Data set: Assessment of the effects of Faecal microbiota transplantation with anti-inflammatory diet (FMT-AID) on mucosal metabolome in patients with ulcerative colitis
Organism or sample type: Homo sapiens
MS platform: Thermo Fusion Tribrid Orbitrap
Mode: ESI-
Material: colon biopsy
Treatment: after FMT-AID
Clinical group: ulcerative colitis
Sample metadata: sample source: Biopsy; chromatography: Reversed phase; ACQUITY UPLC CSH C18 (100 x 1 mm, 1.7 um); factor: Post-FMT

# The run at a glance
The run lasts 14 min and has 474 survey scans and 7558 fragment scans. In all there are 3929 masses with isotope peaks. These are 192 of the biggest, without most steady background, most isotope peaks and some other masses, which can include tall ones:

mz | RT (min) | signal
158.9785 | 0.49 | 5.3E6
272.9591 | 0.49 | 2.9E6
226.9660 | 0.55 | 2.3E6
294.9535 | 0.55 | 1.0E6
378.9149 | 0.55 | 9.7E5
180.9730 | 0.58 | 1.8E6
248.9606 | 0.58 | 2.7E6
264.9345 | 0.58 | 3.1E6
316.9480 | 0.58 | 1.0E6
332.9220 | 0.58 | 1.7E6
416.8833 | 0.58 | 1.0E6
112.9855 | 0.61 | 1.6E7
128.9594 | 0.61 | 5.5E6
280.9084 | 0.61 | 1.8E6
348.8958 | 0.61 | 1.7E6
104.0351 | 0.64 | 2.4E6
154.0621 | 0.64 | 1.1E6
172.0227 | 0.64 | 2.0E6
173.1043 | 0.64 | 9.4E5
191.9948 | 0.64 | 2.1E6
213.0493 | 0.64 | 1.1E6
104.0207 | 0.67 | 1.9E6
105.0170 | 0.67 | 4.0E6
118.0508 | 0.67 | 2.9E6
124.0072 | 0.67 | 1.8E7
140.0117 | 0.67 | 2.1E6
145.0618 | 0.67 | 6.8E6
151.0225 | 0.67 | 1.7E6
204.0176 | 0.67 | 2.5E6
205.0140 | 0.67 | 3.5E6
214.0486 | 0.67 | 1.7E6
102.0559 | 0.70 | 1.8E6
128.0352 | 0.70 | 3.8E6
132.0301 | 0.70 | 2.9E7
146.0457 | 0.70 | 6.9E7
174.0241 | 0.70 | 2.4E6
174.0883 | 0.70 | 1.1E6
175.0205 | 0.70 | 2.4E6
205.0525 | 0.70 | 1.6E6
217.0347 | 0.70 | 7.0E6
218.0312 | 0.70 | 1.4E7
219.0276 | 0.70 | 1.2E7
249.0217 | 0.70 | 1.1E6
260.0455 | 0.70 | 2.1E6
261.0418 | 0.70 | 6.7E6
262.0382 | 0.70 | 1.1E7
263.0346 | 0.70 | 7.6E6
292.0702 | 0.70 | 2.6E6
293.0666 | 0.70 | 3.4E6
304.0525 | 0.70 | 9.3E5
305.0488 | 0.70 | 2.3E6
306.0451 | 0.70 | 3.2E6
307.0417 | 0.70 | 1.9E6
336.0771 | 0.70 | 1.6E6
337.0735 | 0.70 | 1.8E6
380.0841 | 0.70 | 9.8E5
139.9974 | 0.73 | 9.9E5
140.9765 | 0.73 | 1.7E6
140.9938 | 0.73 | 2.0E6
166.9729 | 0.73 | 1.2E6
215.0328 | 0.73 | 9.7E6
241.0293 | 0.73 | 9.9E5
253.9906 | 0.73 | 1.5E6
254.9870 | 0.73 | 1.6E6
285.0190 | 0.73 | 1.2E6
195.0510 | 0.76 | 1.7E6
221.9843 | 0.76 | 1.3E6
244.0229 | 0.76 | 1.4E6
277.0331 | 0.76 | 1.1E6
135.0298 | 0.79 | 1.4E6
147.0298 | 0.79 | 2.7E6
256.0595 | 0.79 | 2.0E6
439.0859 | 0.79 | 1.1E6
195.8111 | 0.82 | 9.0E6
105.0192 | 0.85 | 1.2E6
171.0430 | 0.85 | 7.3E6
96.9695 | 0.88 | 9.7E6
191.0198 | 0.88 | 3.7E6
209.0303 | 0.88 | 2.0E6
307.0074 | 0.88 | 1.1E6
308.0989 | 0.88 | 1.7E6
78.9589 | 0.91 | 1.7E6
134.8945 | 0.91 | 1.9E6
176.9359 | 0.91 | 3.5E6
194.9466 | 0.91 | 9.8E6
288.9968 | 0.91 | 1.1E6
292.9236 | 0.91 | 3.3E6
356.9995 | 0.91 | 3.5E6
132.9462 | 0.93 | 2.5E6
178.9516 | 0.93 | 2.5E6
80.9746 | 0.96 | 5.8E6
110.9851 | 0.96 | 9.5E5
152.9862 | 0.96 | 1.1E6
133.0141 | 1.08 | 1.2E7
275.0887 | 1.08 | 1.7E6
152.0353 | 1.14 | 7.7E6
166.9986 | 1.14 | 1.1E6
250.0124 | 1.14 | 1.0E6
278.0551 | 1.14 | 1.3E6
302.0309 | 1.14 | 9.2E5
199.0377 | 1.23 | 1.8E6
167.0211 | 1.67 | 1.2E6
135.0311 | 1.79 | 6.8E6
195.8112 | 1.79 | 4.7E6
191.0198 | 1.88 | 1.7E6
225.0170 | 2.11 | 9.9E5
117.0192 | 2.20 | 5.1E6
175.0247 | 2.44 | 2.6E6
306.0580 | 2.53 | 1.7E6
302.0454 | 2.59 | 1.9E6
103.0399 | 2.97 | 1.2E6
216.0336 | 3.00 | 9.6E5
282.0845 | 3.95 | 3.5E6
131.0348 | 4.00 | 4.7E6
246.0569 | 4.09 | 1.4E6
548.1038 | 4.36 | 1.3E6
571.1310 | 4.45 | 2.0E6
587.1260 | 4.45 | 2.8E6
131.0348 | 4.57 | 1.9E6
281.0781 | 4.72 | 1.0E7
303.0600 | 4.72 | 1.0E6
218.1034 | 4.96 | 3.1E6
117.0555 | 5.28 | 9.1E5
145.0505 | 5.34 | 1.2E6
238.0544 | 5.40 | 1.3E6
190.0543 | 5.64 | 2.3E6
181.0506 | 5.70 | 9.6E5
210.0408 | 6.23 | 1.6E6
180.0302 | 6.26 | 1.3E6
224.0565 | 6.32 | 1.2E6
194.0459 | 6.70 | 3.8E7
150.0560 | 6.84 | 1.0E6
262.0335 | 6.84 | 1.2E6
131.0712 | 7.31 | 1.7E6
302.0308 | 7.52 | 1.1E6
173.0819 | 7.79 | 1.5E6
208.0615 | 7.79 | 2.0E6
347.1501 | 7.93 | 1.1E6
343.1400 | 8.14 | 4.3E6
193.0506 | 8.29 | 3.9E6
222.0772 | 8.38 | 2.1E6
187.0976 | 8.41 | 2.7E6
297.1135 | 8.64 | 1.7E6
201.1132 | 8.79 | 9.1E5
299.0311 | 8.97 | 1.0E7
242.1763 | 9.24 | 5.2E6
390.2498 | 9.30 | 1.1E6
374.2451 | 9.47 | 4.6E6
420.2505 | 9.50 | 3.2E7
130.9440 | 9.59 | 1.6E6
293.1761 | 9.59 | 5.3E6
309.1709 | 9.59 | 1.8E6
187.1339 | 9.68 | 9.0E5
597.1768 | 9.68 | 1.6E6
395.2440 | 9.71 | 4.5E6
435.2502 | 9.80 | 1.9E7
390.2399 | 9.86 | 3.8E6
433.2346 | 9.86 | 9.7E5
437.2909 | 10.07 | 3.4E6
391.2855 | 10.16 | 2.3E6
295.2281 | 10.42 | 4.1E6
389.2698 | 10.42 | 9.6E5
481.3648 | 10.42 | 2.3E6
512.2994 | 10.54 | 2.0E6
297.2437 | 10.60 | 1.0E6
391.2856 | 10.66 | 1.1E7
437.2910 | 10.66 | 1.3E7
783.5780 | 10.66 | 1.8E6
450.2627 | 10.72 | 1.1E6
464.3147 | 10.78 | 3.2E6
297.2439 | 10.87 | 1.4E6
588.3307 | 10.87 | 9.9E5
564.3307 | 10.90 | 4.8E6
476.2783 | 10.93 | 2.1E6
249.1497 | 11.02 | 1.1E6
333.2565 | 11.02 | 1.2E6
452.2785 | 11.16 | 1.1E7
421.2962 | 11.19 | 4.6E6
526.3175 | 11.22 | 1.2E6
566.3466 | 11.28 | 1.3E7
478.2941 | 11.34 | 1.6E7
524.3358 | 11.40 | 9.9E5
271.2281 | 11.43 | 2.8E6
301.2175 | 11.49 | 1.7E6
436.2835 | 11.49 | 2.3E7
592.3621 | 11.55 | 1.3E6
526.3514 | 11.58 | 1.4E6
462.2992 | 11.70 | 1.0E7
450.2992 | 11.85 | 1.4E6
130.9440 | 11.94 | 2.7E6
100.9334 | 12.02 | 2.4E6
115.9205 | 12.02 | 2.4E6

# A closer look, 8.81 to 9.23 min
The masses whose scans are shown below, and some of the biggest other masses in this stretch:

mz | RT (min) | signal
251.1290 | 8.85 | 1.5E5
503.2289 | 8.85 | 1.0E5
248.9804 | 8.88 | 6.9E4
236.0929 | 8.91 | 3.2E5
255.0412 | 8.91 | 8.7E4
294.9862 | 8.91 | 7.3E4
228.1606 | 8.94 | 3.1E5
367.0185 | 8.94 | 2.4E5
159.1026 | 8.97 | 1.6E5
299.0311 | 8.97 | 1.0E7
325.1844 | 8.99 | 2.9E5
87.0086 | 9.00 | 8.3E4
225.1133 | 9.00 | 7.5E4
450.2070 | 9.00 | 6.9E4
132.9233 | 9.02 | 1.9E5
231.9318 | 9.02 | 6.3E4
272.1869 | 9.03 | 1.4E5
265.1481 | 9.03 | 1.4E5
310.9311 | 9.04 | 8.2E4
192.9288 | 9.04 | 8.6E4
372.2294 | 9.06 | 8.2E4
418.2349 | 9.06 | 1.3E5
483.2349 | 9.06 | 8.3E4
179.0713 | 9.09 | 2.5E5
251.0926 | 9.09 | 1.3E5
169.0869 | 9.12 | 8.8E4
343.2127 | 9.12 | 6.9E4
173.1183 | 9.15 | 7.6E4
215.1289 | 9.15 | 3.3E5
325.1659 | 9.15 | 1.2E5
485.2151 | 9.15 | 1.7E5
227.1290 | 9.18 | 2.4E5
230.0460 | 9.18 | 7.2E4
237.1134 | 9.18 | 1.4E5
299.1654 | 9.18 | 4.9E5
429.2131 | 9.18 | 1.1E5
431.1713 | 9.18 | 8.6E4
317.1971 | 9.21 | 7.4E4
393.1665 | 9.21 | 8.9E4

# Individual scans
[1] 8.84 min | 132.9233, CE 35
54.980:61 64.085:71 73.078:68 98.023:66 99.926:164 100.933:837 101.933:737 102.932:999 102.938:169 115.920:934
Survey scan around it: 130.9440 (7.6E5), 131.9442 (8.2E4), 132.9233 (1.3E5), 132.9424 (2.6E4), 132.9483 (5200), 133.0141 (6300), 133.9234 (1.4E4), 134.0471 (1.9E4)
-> Likely inorganic or metal-containing ion. Estimated probability 0.80.

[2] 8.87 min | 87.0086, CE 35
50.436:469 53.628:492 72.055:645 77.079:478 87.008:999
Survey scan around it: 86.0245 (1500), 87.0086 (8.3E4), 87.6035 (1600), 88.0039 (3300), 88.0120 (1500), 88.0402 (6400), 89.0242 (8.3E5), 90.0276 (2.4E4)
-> The ion is C3H3O3-. Possibly formed in the source. Some main peaks are unassigned, so the spectrum may be mixed.

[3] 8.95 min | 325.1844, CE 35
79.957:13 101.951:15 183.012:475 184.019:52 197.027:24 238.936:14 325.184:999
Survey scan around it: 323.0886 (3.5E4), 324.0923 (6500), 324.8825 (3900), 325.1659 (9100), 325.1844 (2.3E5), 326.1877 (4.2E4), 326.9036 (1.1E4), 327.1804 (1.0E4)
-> [M-H]- of C18H30O3S; a weak lead is 4-dodecan-6-ylbenzenesulfonic acid, CCCCCCC(CCCCC)c1ccc(S(=O)(=O)O)cc1 or something close to it. Estimated probability 0.52. Likely class: Benzene and substituted derivatives.
Peak formulas, by exact mass: 325.184 C18H29O3S- (precursor) | 197.027 C9H9O3S- | 184.019 C8H8O3S-• | 183.012 C8H7O3S-

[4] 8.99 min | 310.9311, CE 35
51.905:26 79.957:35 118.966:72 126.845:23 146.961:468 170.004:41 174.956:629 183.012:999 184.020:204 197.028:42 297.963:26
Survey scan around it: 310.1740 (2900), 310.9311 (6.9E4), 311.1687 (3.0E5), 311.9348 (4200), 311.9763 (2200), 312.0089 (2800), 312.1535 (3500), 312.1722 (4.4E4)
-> Likely inorganic or metal-containing ion. Estimated probability 0.80. The spectrum may be mixed.

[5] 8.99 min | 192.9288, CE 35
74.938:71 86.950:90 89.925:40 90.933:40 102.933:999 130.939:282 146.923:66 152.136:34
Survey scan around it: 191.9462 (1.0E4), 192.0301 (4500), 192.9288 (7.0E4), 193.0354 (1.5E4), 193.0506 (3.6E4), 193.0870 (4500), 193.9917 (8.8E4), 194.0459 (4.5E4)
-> Likely inorganic or metal-containing ion. Estimated probability 0.80.

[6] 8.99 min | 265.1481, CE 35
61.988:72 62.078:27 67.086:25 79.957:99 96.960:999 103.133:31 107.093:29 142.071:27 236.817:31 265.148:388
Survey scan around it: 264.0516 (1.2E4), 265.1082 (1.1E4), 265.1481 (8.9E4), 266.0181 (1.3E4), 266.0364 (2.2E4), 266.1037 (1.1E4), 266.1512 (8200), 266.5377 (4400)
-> Likely Dodecyl sulfate, CCCCCCCCCCCCOS(=O)(=O)O or a close isomer (C12H26O4S, [M-H]-). Estimated probability 0.72. Likely class: Organic sulfuric acids and derivatives.
Peak formulas, by exact mass: 265.148 C12H25O4S- (precursor) | 96.960 HO4S-

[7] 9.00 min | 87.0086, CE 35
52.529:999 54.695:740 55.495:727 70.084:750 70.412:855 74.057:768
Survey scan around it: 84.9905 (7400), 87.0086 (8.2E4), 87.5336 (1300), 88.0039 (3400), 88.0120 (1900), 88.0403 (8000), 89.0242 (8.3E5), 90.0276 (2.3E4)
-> The ion is C3H3O3-. Possibly formed in the source. Some main peaks are unassigned, so the spectrum may be mixed.

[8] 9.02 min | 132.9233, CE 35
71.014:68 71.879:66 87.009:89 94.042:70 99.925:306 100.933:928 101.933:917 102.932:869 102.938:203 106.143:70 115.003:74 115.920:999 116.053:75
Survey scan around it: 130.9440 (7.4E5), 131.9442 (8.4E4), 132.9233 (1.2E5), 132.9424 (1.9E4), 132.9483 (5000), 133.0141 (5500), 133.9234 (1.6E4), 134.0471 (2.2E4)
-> Likely inorganic or metal-containing ion. Estimated probability 0.80.

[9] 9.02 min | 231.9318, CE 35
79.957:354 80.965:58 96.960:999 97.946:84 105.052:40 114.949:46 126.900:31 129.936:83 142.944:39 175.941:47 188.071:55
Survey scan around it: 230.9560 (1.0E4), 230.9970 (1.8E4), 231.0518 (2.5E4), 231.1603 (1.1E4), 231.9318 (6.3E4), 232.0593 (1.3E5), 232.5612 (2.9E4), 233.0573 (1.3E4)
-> Likely inorganic or metal-containing ion. Estimated probability 0.80. The spectrum may be mixed.

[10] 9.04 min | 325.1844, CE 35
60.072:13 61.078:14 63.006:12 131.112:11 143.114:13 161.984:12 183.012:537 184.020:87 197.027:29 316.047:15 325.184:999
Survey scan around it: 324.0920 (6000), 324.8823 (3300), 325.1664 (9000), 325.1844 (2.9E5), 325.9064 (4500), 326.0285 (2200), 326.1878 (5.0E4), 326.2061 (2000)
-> [M-H]- of C18H30O3S; a weak lead is 4-dodecan-6-ylbenzenesulfonic acid, CCCCCCC(CCCCC)c1ccc(S(=O)(=O)O)cc1 or something close to it. Estimated probability 0.51. Likely class: Benzene and substituted derivatives.
Peak formulas, by exact mass: 325.184 C18H29O3S- (precursor) | 197.027 C9H9O3S- | 184.020 C8H8O3S-• | 183.012 C8H7O3S-

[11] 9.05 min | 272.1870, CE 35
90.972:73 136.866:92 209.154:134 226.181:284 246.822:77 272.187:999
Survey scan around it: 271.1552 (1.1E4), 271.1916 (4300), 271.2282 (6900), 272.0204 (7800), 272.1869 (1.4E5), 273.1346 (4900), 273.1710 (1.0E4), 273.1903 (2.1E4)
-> The ion is C14H26NO4-. Estimated probability 0.96.
Peak formulas, by exact mass: 272.187 C14H26NO4- (precursor) | 226.181 C13H24NO2- (loss of CH2O2) | 209.154 C13H21O2- (loss of CH5NO2)

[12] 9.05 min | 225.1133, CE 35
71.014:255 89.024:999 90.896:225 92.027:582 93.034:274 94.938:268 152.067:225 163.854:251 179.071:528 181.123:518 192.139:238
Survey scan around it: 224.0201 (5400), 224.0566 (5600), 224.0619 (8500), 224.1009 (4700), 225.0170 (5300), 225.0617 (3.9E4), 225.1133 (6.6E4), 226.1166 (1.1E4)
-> The ion is C12H17O4-. Estimated probability 0.95.
Peak formulas, by exact mass: 181.123 C11H17O2- (loss of CO2) | 179.071 C10H11O3- (loss of C2H6O) | 93.034 C6H5O- | 92.027 C6H4O-• | 89.024 C3H5O3- | 71.014 C3H3O2-

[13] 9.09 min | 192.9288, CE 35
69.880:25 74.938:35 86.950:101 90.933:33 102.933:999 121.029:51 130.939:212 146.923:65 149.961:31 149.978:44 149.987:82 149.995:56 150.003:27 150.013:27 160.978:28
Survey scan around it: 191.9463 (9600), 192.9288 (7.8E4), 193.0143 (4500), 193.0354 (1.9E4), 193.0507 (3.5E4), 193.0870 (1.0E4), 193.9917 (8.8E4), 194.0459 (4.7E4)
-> Likely inorganic or metal-containing ion. Estimated probability 0.80.

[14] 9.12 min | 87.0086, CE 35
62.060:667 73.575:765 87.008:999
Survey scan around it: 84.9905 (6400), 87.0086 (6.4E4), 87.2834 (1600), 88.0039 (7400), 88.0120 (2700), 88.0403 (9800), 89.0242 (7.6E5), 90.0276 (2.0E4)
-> The ion is C3H3O3-. Possibly formed in the source. Some main peaks are unassigned, so the spectrum may be mixed.

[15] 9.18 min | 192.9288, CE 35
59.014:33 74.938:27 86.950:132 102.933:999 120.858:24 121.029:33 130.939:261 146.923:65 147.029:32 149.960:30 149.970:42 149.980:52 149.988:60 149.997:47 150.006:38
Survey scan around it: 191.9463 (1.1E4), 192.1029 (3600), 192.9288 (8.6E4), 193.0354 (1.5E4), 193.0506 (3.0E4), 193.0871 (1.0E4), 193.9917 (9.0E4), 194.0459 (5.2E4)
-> Likely inorganic or metal-containing ion. Estimated probability 0.80.

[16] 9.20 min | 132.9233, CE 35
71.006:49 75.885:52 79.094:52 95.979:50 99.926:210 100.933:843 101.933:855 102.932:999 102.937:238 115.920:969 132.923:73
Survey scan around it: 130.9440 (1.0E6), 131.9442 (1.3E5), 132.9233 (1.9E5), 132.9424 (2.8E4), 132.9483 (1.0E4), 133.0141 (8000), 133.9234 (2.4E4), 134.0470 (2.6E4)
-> Likely inorganic or metal-containing ion. Estimated probability 0.80.

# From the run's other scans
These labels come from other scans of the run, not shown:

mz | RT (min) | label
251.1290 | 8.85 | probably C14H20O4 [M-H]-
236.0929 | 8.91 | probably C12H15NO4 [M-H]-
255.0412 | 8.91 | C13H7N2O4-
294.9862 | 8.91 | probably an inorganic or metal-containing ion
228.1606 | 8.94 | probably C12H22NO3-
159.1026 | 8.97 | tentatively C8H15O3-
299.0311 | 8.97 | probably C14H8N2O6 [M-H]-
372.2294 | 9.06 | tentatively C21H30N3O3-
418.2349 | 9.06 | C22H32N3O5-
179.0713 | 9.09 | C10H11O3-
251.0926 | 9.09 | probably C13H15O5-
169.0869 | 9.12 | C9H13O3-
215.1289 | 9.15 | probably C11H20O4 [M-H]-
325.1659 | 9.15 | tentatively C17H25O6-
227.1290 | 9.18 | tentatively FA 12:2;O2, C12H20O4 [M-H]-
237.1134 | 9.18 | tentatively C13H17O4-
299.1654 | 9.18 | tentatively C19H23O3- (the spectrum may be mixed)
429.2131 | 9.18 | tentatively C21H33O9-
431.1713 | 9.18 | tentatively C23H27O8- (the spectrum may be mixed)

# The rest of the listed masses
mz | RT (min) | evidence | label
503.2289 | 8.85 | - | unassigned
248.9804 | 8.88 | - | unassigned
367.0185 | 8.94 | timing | probably [M-H+HCOONa]- of the molecule that gives 299.0311 (C14H8N2O6)
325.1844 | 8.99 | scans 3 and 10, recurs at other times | tentatively 4-dodecan-6-ylbenzenesulfonic acid or an isomer, C18H30O3S [M-H]-, usually a lab contaminant (perhaps background, or a peak's tail)
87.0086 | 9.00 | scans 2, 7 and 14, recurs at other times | probably C3H3O3- (the spectrum may be mixed) (perhaps background, or a peak's tail)
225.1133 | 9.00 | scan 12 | C12H17O4-
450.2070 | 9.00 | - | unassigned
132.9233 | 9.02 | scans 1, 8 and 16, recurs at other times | probably an inorganic or metal-containing ion (perhaps background, or a peak's tail)
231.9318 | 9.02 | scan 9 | probably an inorganic or metal-containing ion
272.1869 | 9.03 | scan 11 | C14H26NO4-
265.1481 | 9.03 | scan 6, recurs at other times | likely Dodecyl sulfate or an isomer, C12H26O4S [M-H]-, usually a lab contaminant (perhaps background, or a peak's tail)
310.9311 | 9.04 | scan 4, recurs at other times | probably an inorganic or metal-containing ion (perhaps background, or a peak's tail)
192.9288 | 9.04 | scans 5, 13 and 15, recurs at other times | probably an inorganic or metal-containing ion (perhaps background, or a peak's tail)
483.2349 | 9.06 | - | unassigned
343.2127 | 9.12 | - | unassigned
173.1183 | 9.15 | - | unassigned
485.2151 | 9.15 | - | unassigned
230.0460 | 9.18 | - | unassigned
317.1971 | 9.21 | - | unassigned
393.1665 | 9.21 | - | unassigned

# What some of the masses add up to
- At 8.97 min, 2 masses probably come from one molecule, C14H8N2O6: 299.0311 [M-H]- and 367.0185 [M-H+HCOONa]-.